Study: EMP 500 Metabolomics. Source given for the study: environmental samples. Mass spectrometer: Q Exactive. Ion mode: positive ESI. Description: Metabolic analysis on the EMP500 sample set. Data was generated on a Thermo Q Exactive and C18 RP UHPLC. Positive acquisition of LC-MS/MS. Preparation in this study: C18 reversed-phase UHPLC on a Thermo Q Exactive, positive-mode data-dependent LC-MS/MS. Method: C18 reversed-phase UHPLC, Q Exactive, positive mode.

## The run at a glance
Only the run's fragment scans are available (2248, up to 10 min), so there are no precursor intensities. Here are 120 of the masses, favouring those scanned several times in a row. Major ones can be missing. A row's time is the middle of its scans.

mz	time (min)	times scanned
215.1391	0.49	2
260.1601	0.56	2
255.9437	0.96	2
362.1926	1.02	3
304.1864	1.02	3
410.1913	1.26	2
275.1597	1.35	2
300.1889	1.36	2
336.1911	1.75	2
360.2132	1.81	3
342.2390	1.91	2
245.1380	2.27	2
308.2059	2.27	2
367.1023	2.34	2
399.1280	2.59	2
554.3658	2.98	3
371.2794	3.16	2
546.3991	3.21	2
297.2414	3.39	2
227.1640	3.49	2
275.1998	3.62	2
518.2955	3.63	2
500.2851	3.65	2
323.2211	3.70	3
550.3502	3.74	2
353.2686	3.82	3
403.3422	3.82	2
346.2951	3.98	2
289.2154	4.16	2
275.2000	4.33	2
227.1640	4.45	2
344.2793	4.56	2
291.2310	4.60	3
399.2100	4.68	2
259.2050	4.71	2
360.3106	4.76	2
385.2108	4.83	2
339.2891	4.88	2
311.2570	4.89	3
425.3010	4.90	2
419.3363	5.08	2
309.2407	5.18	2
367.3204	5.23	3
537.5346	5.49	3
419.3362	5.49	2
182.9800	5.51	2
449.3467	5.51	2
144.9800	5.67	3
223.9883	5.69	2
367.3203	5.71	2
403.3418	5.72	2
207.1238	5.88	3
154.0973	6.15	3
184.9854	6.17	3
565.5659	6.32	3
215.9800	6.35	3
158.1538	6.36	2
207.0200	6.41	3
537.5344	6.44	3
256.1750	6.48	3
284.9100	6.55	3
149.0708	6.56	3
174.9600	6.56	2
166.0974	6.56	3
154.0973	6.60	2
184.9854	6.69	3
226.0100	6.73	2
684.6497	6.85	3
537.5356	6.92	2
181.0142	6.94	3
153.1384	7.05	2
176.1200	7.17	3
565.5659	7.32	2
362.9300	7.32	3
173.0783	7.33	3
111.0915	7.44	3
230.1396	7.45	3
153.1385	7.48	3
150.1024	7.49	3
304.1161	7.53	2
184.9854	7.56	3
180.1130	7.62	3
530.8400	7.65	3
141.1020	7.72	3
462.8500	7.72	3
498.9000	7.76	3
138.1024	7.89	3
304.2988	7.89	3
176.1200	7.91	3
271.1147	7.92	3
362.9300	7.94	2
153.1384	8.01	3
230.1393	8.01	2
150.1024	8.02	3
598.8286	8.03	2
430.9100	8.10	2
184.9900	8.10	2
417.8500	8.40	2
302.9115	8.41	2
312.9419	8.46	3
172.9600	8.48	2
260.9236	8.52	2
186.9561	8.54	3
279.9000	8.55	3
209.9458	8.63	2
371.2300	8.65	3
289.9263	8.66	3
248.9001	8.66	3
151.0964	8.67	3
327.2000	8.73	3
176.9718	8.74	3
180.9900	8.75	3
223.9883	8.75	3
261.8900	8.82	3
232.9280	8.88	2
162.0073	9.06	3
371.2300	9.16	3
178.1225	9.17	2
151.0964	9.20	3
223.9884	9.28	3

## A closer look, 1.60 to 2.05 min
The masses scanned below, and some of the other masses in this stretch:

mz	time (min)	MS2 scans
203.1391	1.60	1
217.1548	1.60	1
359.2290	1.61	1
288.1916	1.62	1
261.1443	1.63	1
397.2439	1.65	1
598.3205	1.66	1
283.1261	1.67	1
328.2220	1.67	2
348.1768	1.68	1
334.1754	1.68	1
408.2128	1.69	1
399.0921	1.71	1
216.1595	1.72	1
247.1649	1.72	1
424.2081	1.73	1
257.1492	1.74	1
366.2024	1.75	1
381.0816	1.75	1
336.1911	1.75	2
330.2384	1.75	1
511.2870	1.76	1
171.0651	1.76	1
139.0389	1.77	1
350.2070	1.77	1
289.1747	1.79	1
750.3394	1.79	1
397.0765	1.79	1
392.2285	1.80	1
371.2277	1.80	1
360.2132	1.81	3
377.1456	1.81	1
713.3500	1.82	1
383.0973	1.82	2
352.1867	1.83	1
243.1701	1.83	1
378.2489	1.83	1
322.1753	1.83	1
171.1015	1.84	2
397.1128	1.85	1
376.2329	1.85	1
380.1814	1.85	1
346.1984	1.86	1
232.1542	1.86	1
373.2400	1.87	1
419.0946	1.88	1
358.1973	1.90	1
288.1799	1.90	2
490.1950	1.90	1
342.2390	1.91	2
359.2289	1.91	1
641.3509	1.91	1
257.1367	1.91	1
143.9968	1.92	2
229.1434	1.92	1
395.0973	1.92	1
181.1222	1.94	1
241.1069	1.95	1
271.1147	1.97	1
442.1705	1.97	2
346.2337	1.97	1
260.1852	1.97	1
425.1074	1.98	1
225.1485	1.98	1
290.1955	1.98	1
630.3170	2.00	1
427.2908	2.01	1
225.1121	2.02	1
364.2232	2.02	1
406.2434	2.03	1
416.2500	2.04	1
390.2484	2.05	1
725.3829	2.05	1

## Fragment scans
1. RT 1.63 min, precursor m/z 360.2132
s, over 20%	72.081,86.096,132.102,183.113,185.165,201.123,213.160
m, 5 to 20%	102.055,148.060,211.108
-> Tentatively Ile-Val-Glu, CCC(C)C(N)C(=O)NC(C(=O)NC(CCC(=O)O)C(=O)O)C(C)C or a related isomer (C16H29N3O6, [M+H]+). Confidence 0.52. Class: Polypeptides.
Structure candidates for C16H29N3O6 [M+H]+, most likely first: Ile-Val-Glu, CCC(C)C(N)C(=O)NC(C(=O)NC(CCC(=O)O)C(=O)O)C(C)C: 0.28; Leu-Val-Glu, CC(C)CC(N)C(=O)NC(C(=O)NC(CCC(=O)O)C(=O)O)C(C)C: 0.06; Val-Ile-Glu, CCC(C)C(NC(=O)C(N)C(C)C)C(=O)NC(CCC(=O)O)C(=O)O: 0.04; something else: 0.62
Peak formulas, by exact mass: 72.081 C4H10N+; 86.096 C5H12N+; 102.055 C4H8NO2+; 132.102 C6H14NO2+; 148.060 C5H10NO4+; 183.113 C9H15N2O2+; 185.165 C10H21N2O+; 201.123 C9H17N2O3+; 211.108 C10H15N2O3+; 213.160 C11H21N2O2+

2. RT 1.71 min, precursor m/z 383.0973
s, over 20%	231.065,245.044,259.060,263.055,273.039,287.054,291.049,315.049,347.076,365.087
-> Composition C17H19O10+; not identified further. Confidence 0.98.
Peak formulas, by exact mass: 231.065 C13H11O4+; 245.044 C13H9O5+; 259.060 C14H11O5+; 263.055 C13H11O6+; 273.039 C14H9O6+; 287.054 C15H11O6+; 291.049 C14H11O7+ (loss of C3H8O3); 315.049 C16H11O7+; 347.076 C17H15O8+ (loss of 2 H2O); 365.087 C17H17O9+ (loss of H2O)

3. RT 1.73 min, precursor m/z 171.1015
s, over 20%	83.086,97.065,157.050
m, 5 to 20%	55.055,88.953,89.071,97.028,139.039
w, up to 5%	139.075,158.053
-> Tentative composition C9H15O3+. Confidence 0.82.
Peak formulas, by exact mass: 55.055 C4H7+; 83.086 C6H11+ (loss of C3H4O3); 97.028 C5H5O2+ (loss of C4H10O); 97.065 C6H9O+ (loss of C3H6O2); 139.075 C8H11O2+ (loss of CH4O)

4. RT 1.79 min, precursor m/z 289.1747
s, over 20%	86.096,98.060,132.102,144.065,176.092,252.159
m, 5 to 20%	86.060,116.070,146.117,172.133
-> Likely formula C13H24N2O5 ([M+H]+, ion C13H25N2O5+). A better scan would help confirm this. Confidence 0.81.
Peak formulas, by exact mass: 86.060 C4H8NO+; 86.096 C5H12N+; 98.060 C5H8NO+; 116.070 C5H10NO2+; 132.102 C6H14NO2+; 144.065 C6H10NO3+; 146.117 C7H16NO2+; 172.133 C9H18NO2+; 176.092 C7H14NO4+

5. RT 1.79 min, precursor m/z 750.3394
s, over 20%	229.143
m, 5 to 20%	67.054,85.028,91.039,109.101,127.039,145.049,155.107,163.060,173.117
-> Formula candidates: C30H56NO20+, score 0.51. Assuming C30H56NO20+: fragments: 229.143 C12H21O4+, 173.117 C9H17O3+, 163.060 C6H11O5+, 155.107 C9H15O2+, 145.049 C6H9O4+, 127.039 C6H7O3+, 109.101 C8H13+, 91.039 C3H7O3+, 85.028 C4H5O2+, 67.054 C5H7+.

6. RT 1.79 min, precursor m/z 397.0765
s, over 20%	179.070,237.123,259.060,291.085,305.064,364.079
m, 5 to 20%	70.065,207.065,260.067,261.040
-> Formula candidates: C18H13N4O7+, score 0.11. Fragments with one fitting formula: 70.065 C4H8N+. Commonly read as 70.065 (proline immonium), though other structures fit.

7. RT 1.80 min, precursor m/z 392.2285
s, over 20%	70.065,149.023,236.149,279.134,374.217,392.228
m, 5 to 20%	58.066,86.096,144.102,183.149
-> Likely formula C19H29N5O4 ([M+H]+, ion C19H30N5O4+). A better scan would help confirm this. Confidence 0.82.
Peak formulas, by exact mass: 58.066 C3H8N+; 70.065 C4H8N+; 86.096 C5H12N+; 144.102 C7H14NO2+; 149.023 C8H5O3+; 183.149 C10H19N2O+; 279.134 C14H19N2O4+; 374.217 C19H28N5O3+ (loss of H2O); 392.228 C19H30N5O4+ precursor

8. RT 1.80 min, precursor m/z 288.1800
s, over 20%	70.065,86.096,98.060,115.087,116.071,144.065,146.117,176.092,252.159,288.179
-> Likely formula C14H25NO5 ([M+H]+, ion C14H26NO5+). Confidence 0.72.
Peak formulas, by exact mass: 70.065 C4H8N+; 86.096 C5H12N+; 98.060 C5H8NO+; 116.071 C5H10NO2+; 144.065 C6H10NO3+; 146.117 C7H16NO2+; 176.092 C7H14NO4+; 252.159 C14H22NO3+ (loss of 2 H2O); 288.179 C14H26NO5+ precursor

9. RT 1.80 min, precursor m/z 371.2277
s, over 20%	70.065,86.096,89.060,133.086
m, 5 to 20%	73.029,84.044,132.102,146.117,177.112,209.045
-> Formula candidates: C17H31N4O5+, score 0.78. If right, neutral C17H30N4O5, [M+H]+. Assuming C17H31N4O5+: fragment formulas: 146.117 C7H16NO2+, 132.102 C6H14NO2+, 86.096 C5H12N+, 84.044 C4H6NO+, 73.029 C3H5O2+, 70.065 C4H8N+.

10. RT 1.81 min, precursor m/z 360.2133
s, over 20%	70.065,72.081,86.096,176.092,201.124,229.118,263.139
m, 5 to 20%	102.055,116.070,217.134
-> Likely formula C16H29N3O6 ([M+H]+, ion C16H30N3O6+). Confidence 0.82.
Peak formulas, by exact mass: 70.065 C4H8N+; 72.081 C4H10N+; 86.096 C5H12N+; 102.055 C4H8NO2+; 116.070 C5H10NO2+; 176.092 C7H14NO4+; 201.124 C9H17N2O3+; 217.134 C13H17N2O+; 229.118 C10H17N2O4+; 263.139 C14H19N2O3+

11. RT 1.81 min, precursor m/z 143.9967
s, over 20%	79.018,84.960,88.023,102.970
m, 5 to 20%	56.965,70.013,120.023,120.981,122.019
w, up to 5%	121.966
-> Likely inorganic or metal-containing ion. A better scan would help confirm this. Confidence 0.78.

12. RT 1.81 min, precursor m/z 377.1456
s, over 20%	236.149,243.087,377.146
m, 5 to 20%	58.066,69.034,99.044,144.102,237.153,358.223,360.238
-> Composition C17H21N4O6+; not identified further.

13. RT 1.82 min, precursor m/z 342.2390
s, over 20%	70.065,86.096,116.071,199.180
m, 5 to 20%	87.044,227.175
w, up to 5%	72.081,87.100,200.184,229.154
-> Tentatively Ile-Ile-Pro, CCC(C)C(N)C(=O)NC(C(=O)N1CCCC1C(=O)O)C(C)CC or a related isomer (C17H31N3O4, [M+H]+). Confidence 0.53. Class: Carboxylic acids and derivatives.
Structure candidates for C17H31N3O4 [M+H]+, most likely first: Ile-Ile-Pro, CCC(C)C(N)C(=O)NC(C(=O)N1CCCC1C(=O)O)C(C)CC: 0.25; Ile-Leu-Pro, CCC(C)C(N)C(=O)NC(CC(C)C)C(=O)N1CCCC1C(=O)O: 0.08; Leu-Ile-Pro, CCC(C)C(NC(=O)C(N)CC(C)C)C(=O)N1CCCC1C(=O)O: 0.05; Leu-Leu-Pro, CC(C)CC(N)C(=O)NC(CC(C)C)C(=O)N1CCCC1C(=O)O: 0.05; something else: 0.57
Peak formulas, by exact mass: 70.065 C4H8N+; 72.081 C4H10N+; 86.096 C5H12N+; 87.044 C4H7O2+; 116.071 C5H10NO2+; 199.180 C11H23N2O+; 227.175 C12H23N2O2+

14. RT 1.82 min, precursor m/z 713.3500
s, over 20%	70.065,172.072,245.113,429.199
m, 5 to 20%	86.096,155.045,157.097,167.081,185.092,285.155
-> Fragments with one fitting formula: 157.097 C7H13N2O2+, 155.045 C6H7N2O3+, 86.096 C5H12N+, 70.065 C4H8N+. Commonly read as 86.096 (leucine or isoleucine immonium), 70.065 (proline immonium), though other structures fit.

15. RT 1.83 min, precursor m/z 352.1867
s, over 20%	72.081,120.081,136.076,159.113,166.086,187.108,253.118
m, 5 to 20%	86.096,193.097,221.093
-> Likely formula C17H25N3O5 ([M+H]+, ion C17H26N3O5+). A better scan would help confirm this. Confidence 0.84.
Structure candidates for C17H25N3O5 [M+H]+, most likely first: Gly-Tyr-Ile, CCC(C)C(NC(=O)C(Cc1ccc(O)cc1)NC(=O)CN)C(=O)O: 0.09; Gly-Tyr-Leu, CC(C)CC(NC(=O)C(Cc1ccc(O)cc1)NC(=O)CN)C(=O)O: 0.08; something else: 0.83
Peak formulas, by exact mass: 72.081 C4H10N+; 86.096 C5H12N+; 120.081 C8H10N+; 136.076 C8H10NO+; 159.113 C7H15N2O2+; 166.086 C9H12NO2+; 187.108 C8H15N2O3+; 193.097 C10H13N2O2+; 221.093 C11H13N2O3+; 253.118 C12H17N2O4+ (loss of C5H9NO)

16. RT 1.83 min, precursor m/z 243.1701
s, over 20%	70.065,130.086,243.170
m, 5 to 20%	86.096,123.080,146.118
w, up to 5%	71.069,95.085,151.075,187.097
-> Likely formula C12H22N2O3 ([M+H]+, ion C12H23N2O3+). Confidence 0.98. Class: Carboxylic acids and derivatives.
Peak formulas, by exact mass: 70.065 C4H8N+; 86.096 C5H12N+; 123.080 C8H11O+; 130.086 C6H12NO2+; 146.118 C7H16NO2+ (loss of C5H7NO); 243.170 C12H23N2O3+ precursor

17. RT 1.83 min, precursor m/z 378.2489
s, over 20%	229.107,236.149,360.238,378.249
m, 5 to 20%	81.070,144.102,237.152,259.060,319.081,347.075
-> Tentative composition C18H36NO7+. A better scan would help confirm this. Confidence 0.64.
Peak formulas, by exact mass: 81.070 C6H9+; 144.102 C7H14NO2+; 236.149 C10H22NO5+; 360.238 C18H34NO6+ (loss of H2O); 378.249 C18H36NO7+ precursor

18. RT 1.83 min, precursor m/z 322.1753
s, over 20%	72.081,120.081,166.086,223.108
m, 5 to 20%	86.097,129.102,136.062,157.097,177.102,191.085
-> Tentatively Val-Gly-Phe, CC(C)C(N)C(=O)NCC(=O)NC(Cc1ccccc1)C(=O)O or a related isomer (C16H23N3O4, [M+H]+). Confidence 0.64. Class: Polypeptides.
Peak formulas, by exact mass: 72.081 C4H10N+; 86.097 C5H12N+; 120.081 C8H10N+; 129.102 C6H13N2O+; 157.097 C7H13N2O2+; 166.086 C9H12NO2+; 177.102 C10H13N2O+; 191.085 C15H11+; 223.108 C11H15N2O3+ (loss of C5H9NO)

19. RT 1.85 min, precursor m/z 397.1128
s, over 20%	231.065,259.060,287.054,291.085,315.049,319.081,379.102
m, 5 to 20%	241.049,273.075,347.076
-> Likely formula C18H20O10 ([M+H]+, ion C18H21O10+). Confidence 0.96.
Peak formulas, by exact mass: 231.065 C13H11O4+; 259.060 C14H11O5+; 273.075 C15H13O5+; 287.054 C15H11O6+; 291.085 C15H15O6+; 315.049 C16H11O7+; 319.081 C16H15O7+ (loss of C2H6O3); 347.076 C17H15O8+; 379.102 C18H19O9+ (loss of H2O)

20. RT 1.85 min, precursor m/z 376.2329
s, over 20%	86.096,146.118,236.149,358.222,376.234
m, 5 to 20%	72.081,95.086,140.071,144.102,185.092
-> Tentative composition C18H34NO7+. A better scan would help confirm this. Confidence 0.84.
Peak formulas, by exact mass: 72.081 C4H10N+; 86.096 C5H12N+; 95.086 C7H11+; 140.071 C7H10NO2+; 144.102 C7H14NO2+; 146.118 C7H16NO2+; 236.149 C10H22NO5+; 358.222 C18H32NO6+ (loss of H2O); 376.234 C18H34NO7+ precursor

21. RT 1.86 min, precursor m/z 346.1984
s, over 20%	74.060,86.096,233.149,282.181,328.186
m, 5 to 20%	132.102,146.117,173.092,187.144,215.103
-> Likely formula C15H27N3O6 ([M+H]+, ion C15H28N3O6+). Confidence 0.95. Class: Carboxylic acids and derivatives.
Peak formulas, by exact mass: 74.060 C3H8NO+; 86.096 C5H12N+; 132.102 C6H14NO2+; 146.117 C7H16NO2+; 173.092 C7H13N2O3+; 187.144 C9H19N2O2+; 215.103 C9H15N2O4+; 233.149 C10H21N2O4+; 282.181 C14H24N3O3+ (loss of CH2O2 + H2O); 328.186 C15H26N3O5+ (loss of H2O)

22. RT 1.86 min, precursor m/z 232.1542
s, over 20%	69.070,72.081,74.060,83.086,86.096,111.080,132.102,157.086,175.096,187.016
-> Composition C11H22NO4+; not identified further. Confidence 1.00.
Peak formulas, by exact mass: 69.070 C5H9+; 83.086 C6H11+; 111.080 C7H11O+; 157.086 C8H13O3+ (loss of C3H9NO); 175.096 C8H15O4+ (loss of C3H7N)

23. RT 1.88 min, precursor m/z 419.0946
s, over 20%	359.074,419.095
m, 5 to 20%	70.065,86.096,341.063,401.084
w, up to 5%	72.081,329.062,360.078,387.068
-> Appears at about the same time as scan 19, and together they fit one molecule, C18H20O10, as [M+H]+ there and [M+Na]+ here. Without that clue: Formula candidates: C15H19N2O12+, score 0.24. Neutral losses: H2O to 401.084, C2H4O2 to 359.074. Fragments with one fitting formula: 86.096 C5H12N+, 72.081 C4H10N+, 70.065 C4H8N+. Commonly read as 86.096 (leucine or isoleucine immonium), though other structures fit.

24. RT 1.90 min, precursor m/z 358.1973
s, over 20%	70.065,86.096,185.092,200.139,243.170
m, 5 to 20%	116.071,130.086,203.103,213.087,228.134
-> Likely formula C16H27N3O6 ([M+H]+, ion C16H28N3O6+). Confidence 0.96. Class: Carboxylic acids and derivatives.
Peak formulas, by exact mass: 70.065 C4H8N+; 86.096 C5H12N+; 116.071 C5H10NO2+; 130.086 C6H12NO2+; 185.092 C8H13N2O3+; 200.139 C9H18N3O2+; 203.103 C8H15N2O4+; 213.087 C9H13N2O4+; 228.134 C10H18N3O3+; 243.170 C12H23N2O3+

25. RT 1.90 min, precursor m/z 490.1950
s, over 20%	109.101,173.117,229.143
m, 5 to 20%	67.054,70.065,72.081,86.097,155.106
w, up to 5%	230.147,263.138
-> Fragments with one fitting formula: 109.101 C8H13+, 86.097 C5H12N+, 72.081 C4H10N+, 70.065 C4H8N+, 67.054 C5H7+.

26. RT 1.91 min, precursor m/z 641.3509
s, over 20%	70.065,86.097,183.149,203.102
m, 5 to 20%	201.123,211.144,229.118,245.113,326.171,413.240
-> Fragments with one fitting formula: 86.097 C5H12N+, 70.065 C4H8N+. Commonly read as 86.097 (leucine or isoleucine immonium), 70.065 (proline immonium), though other structures fit.

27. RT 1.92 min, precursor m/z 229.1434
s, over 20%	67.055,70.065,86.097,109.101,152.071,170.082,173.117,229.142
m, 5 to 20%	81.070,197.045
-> Fragments with one fitting formula: 170.082 C8H12NO3+, 109.101 C8H13+, 86.097 C5H12N+, 81.070 C6H9+, 70.065 C4H8N+, 67.055 C5H7+. Commonly read as 86.097 (leucine or isoleucine immonium), 70.065 (proline immonium), though other structures fit.

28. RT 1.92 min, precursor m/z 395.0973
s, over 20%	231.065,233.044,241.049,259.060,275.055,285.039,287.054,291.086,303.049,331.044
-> Likely formula C18H18O10 ([M+H]+, ion C18H19O10+). Confidence 0.97.
Peak formulas, by exact mass: 231.065 C13H11O4+; 233.044 C12H9O5+; 241.049 C14H9O4+; 259.060 C14H11O5+; 275.055 C14H11O6+; 285.039 C15H9O6+; 287.054 C15H11O6+; 291.086 C15H15O6+; 303.049 C15H11O7+ (loss of C3H8O3); 331.044 C16H11O8+

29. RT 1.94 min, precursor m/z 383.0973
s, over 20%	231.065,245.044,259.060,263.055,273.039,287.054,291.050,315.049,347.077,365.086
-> Formula candidates: C18H15N4O6+, score 0.30. Neutral losses: H2O to 365.086, 2 H2O to 347.077.

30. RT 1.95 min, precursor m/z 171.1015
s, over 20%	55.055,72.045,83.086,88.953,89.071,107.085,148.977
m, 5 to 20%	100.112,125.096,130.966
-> Composition C9H15O3+; not identified further. Confidence 1.00.
Peak formulas, by exact mass: 55.055 C4H7+; 83.086 C6H11+ (loss of C3H4O3); 107.085 C8H11+ (loss of CH2O2 + H2O); 125.096 C8H13O+ (loss of CH2O2)

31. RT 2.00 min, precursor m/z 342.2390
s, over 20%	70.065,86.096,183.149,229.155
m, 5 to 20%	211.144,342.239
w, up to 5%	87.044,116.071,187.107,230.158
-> Level 2: diprotin A | C17H31N3O4 | [M+H]+ | CCC(C)C(N)C(=O)N1CCCC1C(=O)NC(C(=O)O)C(C)CC Regioisomers cannot be ruled out by MS2.
Peak formulas, by exact mass: 70.065 C4H8N+; 86.096 C5H12N+; 116.071 C5H10NO2+; 183.149 C10H19N2O+; 211.144 C11H19N2O2+; 229.155 C11H21N2O3+; 342.239 C17H32N3O4+ precursor

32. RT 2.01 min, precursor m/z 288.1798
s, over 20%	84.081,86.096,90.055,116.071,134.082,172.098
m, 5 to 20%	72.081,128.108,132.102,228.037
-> Tentative composition C14H26NO5+. Confidence 0.70. Class: Carboxylic acids and derivatives.
Peak formulas, by exact mass: 72.081 C4H10N+; 84.081 C5H10N+; 86.096 C5H12N+; 90.055 C3H8NO2+; 116.071 C5H10NO2+; 128.108 C7H14NO+; 132.102 C6H14NO2+; 134.082 C5H12NO3+; 172.098 C8H14NO3+

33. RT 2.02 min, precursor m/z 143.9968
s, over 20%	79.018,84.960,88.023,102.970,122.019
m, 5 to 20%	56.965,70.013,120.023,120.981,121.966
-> Likely inorganic or metal-containing ion. A better scan would help confirm this. Confidence 0.78.

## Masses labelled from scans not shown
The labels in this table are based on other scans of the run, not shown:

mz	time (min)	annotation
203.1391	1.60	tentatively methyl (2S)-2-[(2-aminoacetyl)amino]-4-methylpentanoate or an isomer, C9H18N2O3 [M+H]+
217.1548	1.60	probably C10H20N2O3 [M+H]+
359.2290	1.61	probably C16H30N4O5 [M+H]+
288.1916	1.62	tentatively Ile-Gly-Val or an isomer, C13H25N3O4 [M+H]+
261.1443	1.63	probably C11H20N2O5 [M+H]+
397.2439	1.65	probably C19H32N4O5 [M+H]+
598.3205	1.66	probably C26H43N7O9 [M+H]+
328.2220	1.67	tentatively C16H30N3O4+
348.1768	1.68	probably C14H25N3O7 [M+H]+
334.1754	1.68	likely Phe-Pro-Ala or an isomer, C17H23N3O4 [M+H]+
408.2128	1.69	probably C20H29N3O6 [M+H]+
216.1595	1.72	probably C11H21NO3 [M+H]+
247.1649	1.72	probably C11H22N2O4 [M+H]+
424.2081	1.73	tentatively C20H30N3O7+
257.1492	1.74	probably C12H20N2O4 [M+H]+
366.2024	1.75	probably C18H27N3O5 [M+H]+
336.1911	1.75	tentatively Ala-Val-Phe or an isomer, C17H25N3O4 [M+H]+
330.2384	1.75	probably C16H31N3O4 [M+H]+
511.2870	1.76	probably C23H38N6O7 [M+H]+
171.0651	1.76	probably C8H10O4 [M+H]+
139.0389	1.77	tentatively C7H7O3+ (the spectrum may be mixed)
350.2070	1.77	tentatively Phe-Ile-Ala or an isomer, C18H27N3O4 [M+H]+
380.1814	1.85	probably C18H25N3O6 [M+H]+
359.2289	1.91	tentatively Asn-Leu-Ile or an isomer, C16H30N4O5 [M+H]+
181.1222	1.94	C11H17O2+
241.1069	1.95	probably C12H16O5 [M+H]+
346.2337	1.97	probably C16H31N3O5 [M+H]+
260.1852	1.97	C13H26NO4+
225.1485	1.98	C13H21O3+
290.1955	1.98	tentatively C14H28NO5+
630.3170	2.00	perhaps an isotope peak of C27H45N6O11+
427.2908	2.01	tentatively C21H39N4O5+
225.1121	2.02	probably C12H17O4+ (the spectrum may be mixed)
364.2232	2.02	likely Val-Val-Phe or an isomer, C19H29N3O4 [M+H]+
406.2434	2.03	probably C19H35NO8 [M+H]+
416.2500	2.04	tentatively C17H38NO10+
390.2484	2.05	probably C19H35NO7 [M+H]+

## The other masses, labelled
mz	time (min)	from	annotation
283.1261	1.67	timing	probably [M+Na]+ of the molecule that gives 261.1443 (C11H20N2O5)
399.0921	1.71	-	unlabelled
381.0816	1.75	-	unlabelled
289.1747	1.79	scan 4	probably C13H24N2O5 [M+H]+
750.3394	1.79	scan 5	unlabelled
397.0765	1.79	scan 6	unlabelled
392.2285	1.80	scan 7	probably C19H29N5O4 [M+H]+
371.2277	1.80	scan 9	unlabelled
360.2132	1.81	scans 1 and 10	tentatively Ile-Val-Glu or an isomer, C16H29N3O6 [M+H]+
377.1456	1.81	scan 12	probably C17H21N4O6+
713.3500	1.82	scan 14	unlabelled
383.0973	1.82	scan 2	C17H19O10+
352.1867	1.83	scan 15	probably C17H25N3O5 [M+H]+
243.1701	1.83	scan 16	probably C12H22N2O3 [M+H]+
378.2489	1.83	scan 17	tentatively C18H36NO7+
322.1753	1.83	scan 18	tentatively Val-Gly-Phe or an isomer, C16H23N3O4 [M+H]+
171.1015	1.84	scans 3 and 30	tentatively C9H15O3+
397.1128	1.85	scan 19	probably C18H20O10 [M+H]+
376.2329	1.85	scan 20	tentatively C18H34NO7+
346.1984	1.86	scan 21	probably C15H27N3O6 [M+H]+
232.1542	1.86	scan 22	C11H22NO4+
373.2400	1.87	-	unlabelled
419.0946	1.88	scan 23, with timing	probably [M+Na]+ of the molecule that gives 397.1128 (C18H20O10)
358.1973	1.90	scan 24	probably C16H27N3O6 [M+H]+
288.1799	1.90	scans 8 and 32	probably C14H25NO5 [M+H]+
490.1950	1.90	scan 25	unlabelled
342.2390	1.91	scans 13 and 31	putatively diprotin A or an isomer, C17H31N3O4 [M+H]+
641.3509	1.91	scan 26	unlabelled
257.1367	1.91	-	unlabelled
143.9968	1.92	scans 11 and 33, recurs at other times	probably an inorganic or metal-containing ion (perhaps background, or a peak's tail)
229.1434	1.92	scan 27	unlabelled
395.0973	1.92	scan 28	probably C18H18O10 [M+H]+
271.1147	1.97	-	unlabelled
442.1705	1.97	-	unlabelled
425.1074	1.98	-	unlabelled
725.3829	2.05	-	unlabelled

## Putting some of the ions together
- At 1.63 min, 2 masses probably come from one molecule, C11H20N2O5: 261.1443 [M+H]+ and 283.1261 [M+Na]+.
- At 1.85 min, 2 masses probably come from one molecule, C18H20O10: 397.1128 [M+H]+ and 419.0946 [M+Na]+.